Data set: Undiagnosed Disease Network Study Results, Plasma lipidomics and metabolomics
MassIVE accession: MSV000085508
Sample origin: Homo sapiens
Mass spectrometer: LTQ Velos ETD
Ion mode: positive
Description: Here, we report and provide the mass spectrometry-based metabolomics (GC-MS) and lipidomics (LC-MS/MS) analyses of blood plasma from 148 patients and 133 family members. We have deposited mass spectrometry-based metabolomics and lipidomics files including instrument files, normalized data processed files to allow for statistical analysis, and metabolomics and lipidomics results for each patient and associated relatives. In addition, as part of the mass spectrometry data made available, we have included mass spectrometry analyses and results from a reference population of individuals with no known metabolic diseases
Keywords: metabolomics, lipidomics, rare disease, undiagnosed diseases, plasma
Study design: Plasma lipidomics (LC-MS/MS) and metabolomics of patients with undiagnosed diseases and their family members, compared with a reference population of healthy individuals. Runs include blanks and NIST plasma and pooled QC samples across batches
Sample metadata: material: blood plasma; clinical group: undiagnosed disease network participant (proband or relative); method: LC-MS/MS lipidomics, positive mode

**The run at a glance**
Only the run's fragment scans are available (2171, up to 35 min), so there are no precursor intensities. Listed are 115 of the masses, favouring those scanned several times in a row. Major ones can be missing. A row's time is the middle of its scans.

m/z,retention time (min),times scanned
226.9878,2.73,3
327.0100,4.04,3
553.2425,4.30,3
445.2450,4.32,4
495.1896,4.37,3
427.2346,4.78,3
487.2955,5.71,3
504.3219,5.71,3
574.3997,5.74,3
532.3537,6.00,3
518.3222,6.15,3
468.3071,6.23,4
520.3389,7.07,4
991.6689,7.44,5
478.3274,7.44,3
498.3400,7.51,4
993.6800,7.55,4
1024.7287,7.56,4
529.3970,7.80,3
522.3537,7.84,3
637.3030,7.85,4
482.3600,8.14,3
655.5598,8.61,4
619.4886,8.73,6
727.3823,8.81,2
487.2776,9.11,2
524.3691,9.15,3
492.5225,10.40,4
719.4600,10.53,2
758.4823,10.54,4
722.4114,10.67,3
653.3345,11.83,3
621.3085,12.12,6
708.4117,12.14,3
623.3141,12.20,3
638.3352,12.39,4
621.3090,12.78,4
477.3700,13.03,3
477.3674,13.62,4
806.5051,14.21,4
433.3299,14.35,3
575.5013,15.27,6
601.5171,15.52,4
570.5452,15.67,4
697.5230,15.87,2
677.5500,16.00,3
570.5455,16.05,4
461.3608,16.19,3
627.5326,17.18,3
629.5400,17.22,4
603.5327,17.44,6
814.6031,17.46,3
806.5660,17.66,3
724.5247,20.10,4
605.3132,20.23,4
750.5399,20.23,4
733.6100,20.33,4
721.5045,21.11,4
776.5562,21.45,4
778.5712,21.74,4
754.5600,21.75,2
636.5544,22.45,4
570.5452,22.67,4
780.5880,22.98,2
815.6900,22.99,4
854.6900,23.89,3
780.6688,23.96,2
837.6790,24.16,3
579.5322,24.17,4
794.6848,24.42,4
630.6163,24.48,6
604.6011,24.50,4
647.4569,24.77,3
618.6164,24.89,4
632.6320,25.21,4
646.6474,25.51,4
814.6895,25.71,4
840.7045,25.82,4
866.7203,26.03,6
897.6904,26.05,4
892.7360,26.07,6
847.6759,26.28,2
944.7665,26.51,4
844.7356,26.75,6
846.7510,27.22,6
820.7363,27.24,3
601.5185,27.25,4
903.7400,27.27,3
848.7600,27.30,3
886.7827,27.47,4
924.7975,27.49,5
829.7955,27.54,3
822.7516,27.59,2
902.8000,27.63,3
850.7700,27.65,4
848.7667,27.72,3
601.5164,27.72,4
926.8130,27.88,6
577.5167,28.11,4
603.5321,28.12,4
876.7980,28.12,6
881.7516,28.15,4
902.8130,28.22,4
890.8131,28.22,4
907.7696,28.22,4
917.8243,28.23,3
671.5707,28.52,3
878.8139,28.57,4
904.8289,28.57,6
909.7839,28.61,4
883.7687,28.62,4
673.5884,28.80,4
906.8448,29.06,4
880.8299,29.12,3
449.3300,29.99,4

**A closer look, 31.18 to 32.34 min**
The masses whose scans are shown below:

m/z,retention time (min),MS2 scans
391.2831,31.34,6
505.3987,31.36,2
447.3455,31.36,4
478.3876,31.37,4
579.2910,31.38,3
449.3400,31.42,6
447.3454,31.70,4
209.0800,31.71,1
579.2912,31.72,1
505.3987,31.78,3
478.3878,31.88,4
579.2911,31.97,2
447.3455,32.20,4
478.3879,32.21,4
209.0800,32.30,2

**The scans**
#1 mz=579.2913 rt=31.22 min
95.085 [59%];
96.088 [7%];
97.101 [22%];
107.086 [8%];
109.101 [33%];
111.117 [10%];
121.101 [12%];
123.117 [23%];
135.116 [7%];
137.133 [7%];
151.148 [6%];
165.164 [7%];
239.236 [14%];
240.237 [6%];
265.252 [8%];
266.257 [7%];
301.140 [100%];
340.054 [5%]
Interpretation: Ion formula probably C32H44NaO8+.
Assigned peaks: 95.085 C7H11+; 97.101 C7H13+; 107.086 C8H11+; 109.101 C8H13+; 111.117 C8H15+; 121.101 C9H13+; 123.117 C9H15+; 135.116 C10H15+; 137.133 C10H17+; 151.148 C11H19+; 165.164 C12H21+; 239.236 C16H31O+; 265.252 C18H33O+; 301.140 C16H22NaO4+

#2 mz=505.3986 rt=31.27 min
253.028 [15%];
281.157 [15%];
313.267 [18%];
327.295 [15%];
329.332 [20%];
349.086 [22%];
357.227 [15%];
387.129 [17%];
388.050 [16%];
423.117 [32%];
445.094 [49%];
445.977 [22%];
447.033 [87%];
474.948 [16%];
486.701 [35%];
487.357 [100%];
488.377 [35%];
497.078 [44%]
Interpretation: Ion formula probably C30H53N2O4+. A better scan would help confirm this.

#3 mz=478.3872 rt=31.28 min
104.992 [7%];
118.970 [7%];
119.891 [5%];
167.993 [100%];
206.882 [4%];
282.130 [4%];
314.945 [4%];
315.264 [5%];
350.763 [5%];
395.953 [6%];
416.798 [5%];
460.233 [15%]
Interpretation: Ion formula probably C29H52NO4+. A better scan would help confirm this. Some main peaks are unassigned, so the spectrum may be mixed.

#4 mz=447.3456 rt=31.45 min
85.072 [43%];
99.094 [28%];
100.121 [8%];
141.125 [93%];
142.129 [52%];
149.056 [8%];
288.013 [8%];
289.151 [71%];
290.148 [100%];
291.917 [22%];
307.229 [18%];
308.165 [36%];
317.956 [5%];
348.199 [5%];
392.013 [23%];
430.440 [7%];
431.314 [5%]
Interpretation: Ion formula probably C28H47O4+. A better scan would help confirm this. Some main peaks are unassigned, so the spectrum may be mixed.

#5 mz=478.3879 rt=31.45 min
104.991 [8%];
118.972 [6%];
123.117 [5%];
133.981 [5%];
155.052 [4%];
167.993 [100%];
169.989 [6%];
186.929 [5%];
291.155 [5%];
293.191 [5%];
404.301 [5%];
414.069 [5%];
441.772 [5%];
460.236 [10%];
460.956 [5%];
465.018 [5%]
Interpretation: Ion formula probably C29H52NO4+. A better scan would help confirm this.

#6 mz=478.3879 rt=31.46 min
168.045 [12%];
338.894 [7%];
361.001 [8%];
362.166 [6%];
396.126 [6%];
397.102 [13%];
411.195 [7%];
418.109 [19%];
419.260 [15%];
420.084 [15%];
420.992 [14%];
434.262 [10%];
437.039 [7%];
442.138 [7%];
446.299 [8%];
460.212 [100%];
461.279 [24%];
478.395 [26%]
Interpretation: Ion formula probably C29H52NO4+. A better scan would help confirm this. Some main peaks are unassigned, so the spectrum may be mixed.

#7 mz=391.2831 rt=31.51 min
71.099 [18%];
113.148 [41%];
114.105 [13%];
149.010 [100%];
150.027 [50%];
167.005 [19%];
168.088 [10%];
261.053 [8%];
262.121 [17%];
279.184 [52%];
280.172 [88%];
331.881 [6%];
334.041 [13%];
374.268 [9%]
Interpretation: The ion is C24H39O4+. A better scan would help confirm this. Some main peaks are unassigned, so the spectrum may be mixed.

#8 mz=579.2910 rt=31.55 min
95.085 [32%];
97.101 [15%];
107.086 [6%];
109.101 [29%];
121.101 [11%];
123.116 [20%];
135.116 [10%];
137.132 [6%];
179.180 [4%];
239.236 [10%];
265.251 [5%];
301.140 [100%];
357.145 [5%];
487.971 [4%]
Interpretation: Ion formula probably C32H44NaO8+.
Assigned peaks: 95.085 C7H11+; 97.101 C7H13+; 107.086 C8H11+; 109.101 C8H13+; 121.101 C9H13+; 123.116 C9H15+; 135.116 C10H15+; 137.132 C10H17+; 239.236 C16H31O+; 265.251 C18H33O+; 301.140 C16H22NaO4+; 357.145 C22H22NaO3+

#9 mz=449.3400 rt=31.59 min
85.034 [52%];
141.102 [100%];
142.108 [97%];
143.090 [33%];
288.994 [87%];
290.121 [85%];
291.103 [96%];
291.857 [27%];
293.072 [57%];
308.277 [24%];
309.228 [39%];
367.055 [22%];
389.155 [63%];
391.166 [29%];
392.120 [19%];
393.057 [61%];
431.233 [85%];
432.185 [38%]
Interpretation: Fragments with one fitting formula: 142.108 C5H12N5+, 141.102 C7H13N2O+.

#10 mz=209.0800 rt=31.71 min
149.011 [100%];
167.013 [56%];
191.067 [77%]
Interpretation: Likely formula C11H12O4 ([M+H]+, ion C11H13O4+). Some main peaks are unassigned, so the spectrum may be mixed.

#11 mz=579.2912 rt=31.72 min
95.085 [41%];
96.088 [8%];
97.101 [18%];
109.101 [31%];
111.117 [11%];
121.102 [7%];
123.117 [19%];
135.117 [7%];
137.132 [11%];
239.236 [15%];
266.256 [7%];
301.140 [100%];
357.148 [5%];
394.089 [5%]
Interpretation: Ion formula probably C32H44NaO8+.
Assigned peaks: 95.085 C7H11+; 97.101 C7H13+; 109.101 C8H13+; 111.117 C8H15+; 121.102 C9H13+; 123.117 C9H15+; 135.117 C10H15+; 137.132 C10H17+; 239.236 C16H31O+; 301.140 C16H22NaO4+

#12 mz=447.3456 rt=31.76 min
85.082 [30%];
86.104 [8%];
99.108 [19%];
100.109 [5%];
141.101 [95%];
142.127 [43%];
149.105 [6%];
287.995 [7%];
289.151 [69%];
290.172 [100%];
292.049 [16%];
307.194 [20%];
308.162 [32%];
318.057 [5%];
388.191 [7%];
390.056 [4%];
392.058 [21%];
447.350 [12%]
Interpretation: Ion formula probably C28H47O4+. A better scan would help confirm this. Some main peaks are unassigned, so the spectrum may be mixed.

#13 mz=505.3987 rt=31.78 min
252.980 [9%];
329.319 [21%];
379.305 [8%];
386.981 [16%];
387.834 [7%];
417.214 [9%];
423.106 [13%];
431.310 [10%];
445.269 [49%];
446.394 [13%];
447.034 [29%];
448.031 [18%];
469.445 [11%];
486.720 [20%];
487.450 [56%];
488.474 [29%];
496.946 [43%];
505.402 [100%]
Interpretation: Ion formula probably C30H53N2O4+. A better scan would help confirm this. Some main peaks are unassigned, so the spectrum may be mixed.

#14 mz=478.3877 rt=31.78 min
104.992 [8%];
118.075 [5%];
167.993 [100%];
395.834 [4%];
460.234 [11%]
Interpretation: Ion formula probably C29H52NO4+. A better scan would help confirm this. Some main peaks are unassigned, so the spectrum may be mixed.

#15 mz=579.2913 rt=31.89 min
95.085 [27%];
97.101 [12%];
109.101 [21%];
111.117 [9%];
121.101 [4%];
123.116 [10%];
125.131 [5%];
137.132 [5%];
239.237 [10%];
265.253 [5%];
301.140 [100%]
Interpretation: Ion formula probably C32H44NaO8+.
Assigned peaks: 95.085 C7H11+; 97.101 C7H13+; 109.101 C8H13+; 111.117 C8H15+; 121.101 C9H13+; 123.116 C9H15+; 125.131 C9H17+; 137.132 C10H17+; 239.237 C16H31O+; 301.140 C16H22NaO4+

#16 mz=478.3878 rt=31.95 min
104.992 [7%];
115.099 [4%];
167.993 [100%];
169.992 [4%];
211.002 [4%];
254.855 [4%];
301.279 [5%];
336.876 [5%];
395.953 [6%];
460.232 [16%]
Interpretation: Ion formula probably C29H52NO4+. A better scan would help confirm this. Some main peaks are unassigned, so the spectrum may be mixed.

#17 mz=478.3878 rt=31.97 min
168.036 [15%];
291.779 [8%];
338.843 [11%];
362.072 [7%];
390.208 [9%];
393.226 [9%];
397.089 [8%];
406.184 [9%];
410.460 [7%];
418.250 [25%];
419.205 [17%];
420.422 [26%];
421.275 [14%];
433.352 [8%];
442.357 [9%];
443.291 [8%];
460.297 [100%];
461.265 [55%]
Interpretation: Ion formula probably C29H52NO4+. A better scan would help confirm this. Some main peaks are unassigned, so the spectrum may be mixed.

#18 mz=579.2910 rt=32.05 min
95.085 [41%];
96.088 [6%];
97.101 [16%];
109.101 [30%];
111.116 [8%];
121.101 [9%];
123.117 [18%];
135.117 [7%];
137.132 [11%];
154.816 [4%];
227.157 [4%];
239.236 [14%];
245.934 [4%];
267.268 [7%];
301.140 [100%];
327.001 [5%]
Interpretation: Ion formula probably C32H44NaO8+.
Assigned peaks: 95.085 C7H11+; 97.101 C7H13+; 109.101 C8H13+; 111.116 C8H15+; 121.101 C9H13+; 123.117 C9H15+; 135.117 C10H15+; 137.132 C10H17+; 239.236 C16H31O+; 267.268 C18H35O+; 301.140 C16H22NaO4+

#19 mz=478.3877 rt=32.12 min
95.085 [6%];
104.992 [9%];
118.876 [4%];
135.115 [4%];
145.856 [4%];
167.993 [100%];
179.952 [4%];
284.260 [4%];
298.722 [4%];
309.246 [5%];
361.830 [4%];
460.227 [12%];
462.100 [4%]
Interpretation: Ion formula probably C29H52NO4+. A better scan would help confirm this. Some main peaks are unassigned, so the spectrum may be mixed.

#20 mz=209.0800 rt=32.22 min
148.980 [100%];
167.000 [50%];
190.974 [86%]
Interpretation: The ion is C11H13O4+. A better scan would help confirm this. Some main peaks are unassigned, so the spectrum may be mixed.

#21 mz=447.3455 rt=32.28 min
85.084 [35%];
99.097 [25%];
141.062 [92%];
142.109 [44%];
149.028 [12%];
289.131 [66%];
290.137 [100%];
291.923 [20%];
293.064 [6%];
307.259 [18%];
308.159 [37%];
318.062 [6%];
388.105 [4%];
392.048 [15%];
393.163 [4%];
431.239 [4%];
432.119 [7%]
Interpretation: Ion formula probably C28H47O4+. A better scan would help confirm this. Some main peaks are unassigned, so the spectrum may be mixed.

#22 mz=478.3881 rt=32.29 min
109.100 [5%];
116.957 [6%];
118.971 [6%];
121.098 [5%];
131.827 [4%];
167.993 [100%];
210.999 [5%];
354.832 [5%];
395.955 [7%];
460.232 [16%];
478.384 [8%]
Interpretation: Ion formula probably C29H52NO4+. A better scan would help confirm this. Some main peaks are unassigned, so the spectrum may be mixed.

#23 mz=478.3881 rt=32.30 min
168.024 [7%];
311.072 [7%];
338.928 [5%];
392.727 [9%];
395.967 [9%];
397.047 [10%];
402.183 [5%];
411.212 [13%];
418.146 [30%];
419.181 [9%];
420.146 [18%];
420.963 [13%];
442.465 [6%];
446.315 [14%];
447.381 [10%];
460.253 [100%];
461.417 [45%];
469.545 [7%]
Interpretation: Ion formula probably C29H52NO4+. A better scan would help confirm this. Some main peaks are unassigned, so the spectrum may be mixed.

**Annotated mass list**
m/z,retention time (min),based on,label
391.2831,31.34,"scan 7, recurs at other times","probably C24H39O4+ (the spectrum may be mixed) (perhaps background, or a peak's tail)"
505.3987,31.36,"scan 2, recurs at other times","tentatively C30H53N2O4+ (perhaps background, or a peak's tail)"
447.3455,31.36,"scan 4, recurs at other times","tentatively C28H47O4+ (the spectrum may be mixed) (perhaps background, or a peak's tail)"
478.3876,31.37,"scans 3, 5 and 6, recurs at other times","tentatively C29H52NO4+ (the spectrum may be mixed) (perhaps background, or a peak's tail)"
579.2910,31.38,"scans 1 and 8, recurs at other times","tentatively C32H44NaO8+ (perhaps background, or a peak's tail)"
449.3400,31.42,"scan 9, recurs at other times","unknown (perhaps background, or a peak's tail)"
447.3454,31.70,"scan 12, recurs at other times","tentatively C28H47O4+ (the spectrum may be mixed) (perhaps background, or a peak's tail)"
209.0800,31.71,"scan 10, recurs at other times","probably C11H12O4 [M+H]+ (the spectrum may be mixed) (perhaps background, or a peak's tail)"
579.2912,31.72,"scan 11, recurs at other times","tentatively C32H44NaO8+ (perhaps background, or a peak's tail)"
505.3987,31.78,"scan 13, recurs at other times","tentatively C30H53N2O4+ (the spectrum may be mixed) (perhaps background, or a peak's tail)"
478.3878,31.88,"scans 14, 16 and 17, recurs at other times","tentatively C29H52NO4+ (the spectrum may be mixed) (perhaps background, or a peak's tail)"
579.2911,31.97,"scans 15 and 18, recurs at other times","tentatively C32H44NaO8+ (perhaps background, or a peak's tail)"
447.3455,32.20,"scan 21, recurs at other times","tentatively C28H47O4+ (the spectrum may be mixed) (perhaps background, or a peak's tail)"
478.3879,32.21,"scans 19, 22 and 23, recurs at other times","tentatively C29H52NO4+ (the spectrum may be mixed) (perhaps background, or a peak's tail)"
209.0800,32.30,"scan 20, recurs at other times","probably C11H13O4+ (the spectrum may be mixed) (perhaps background, or a peak's tail)"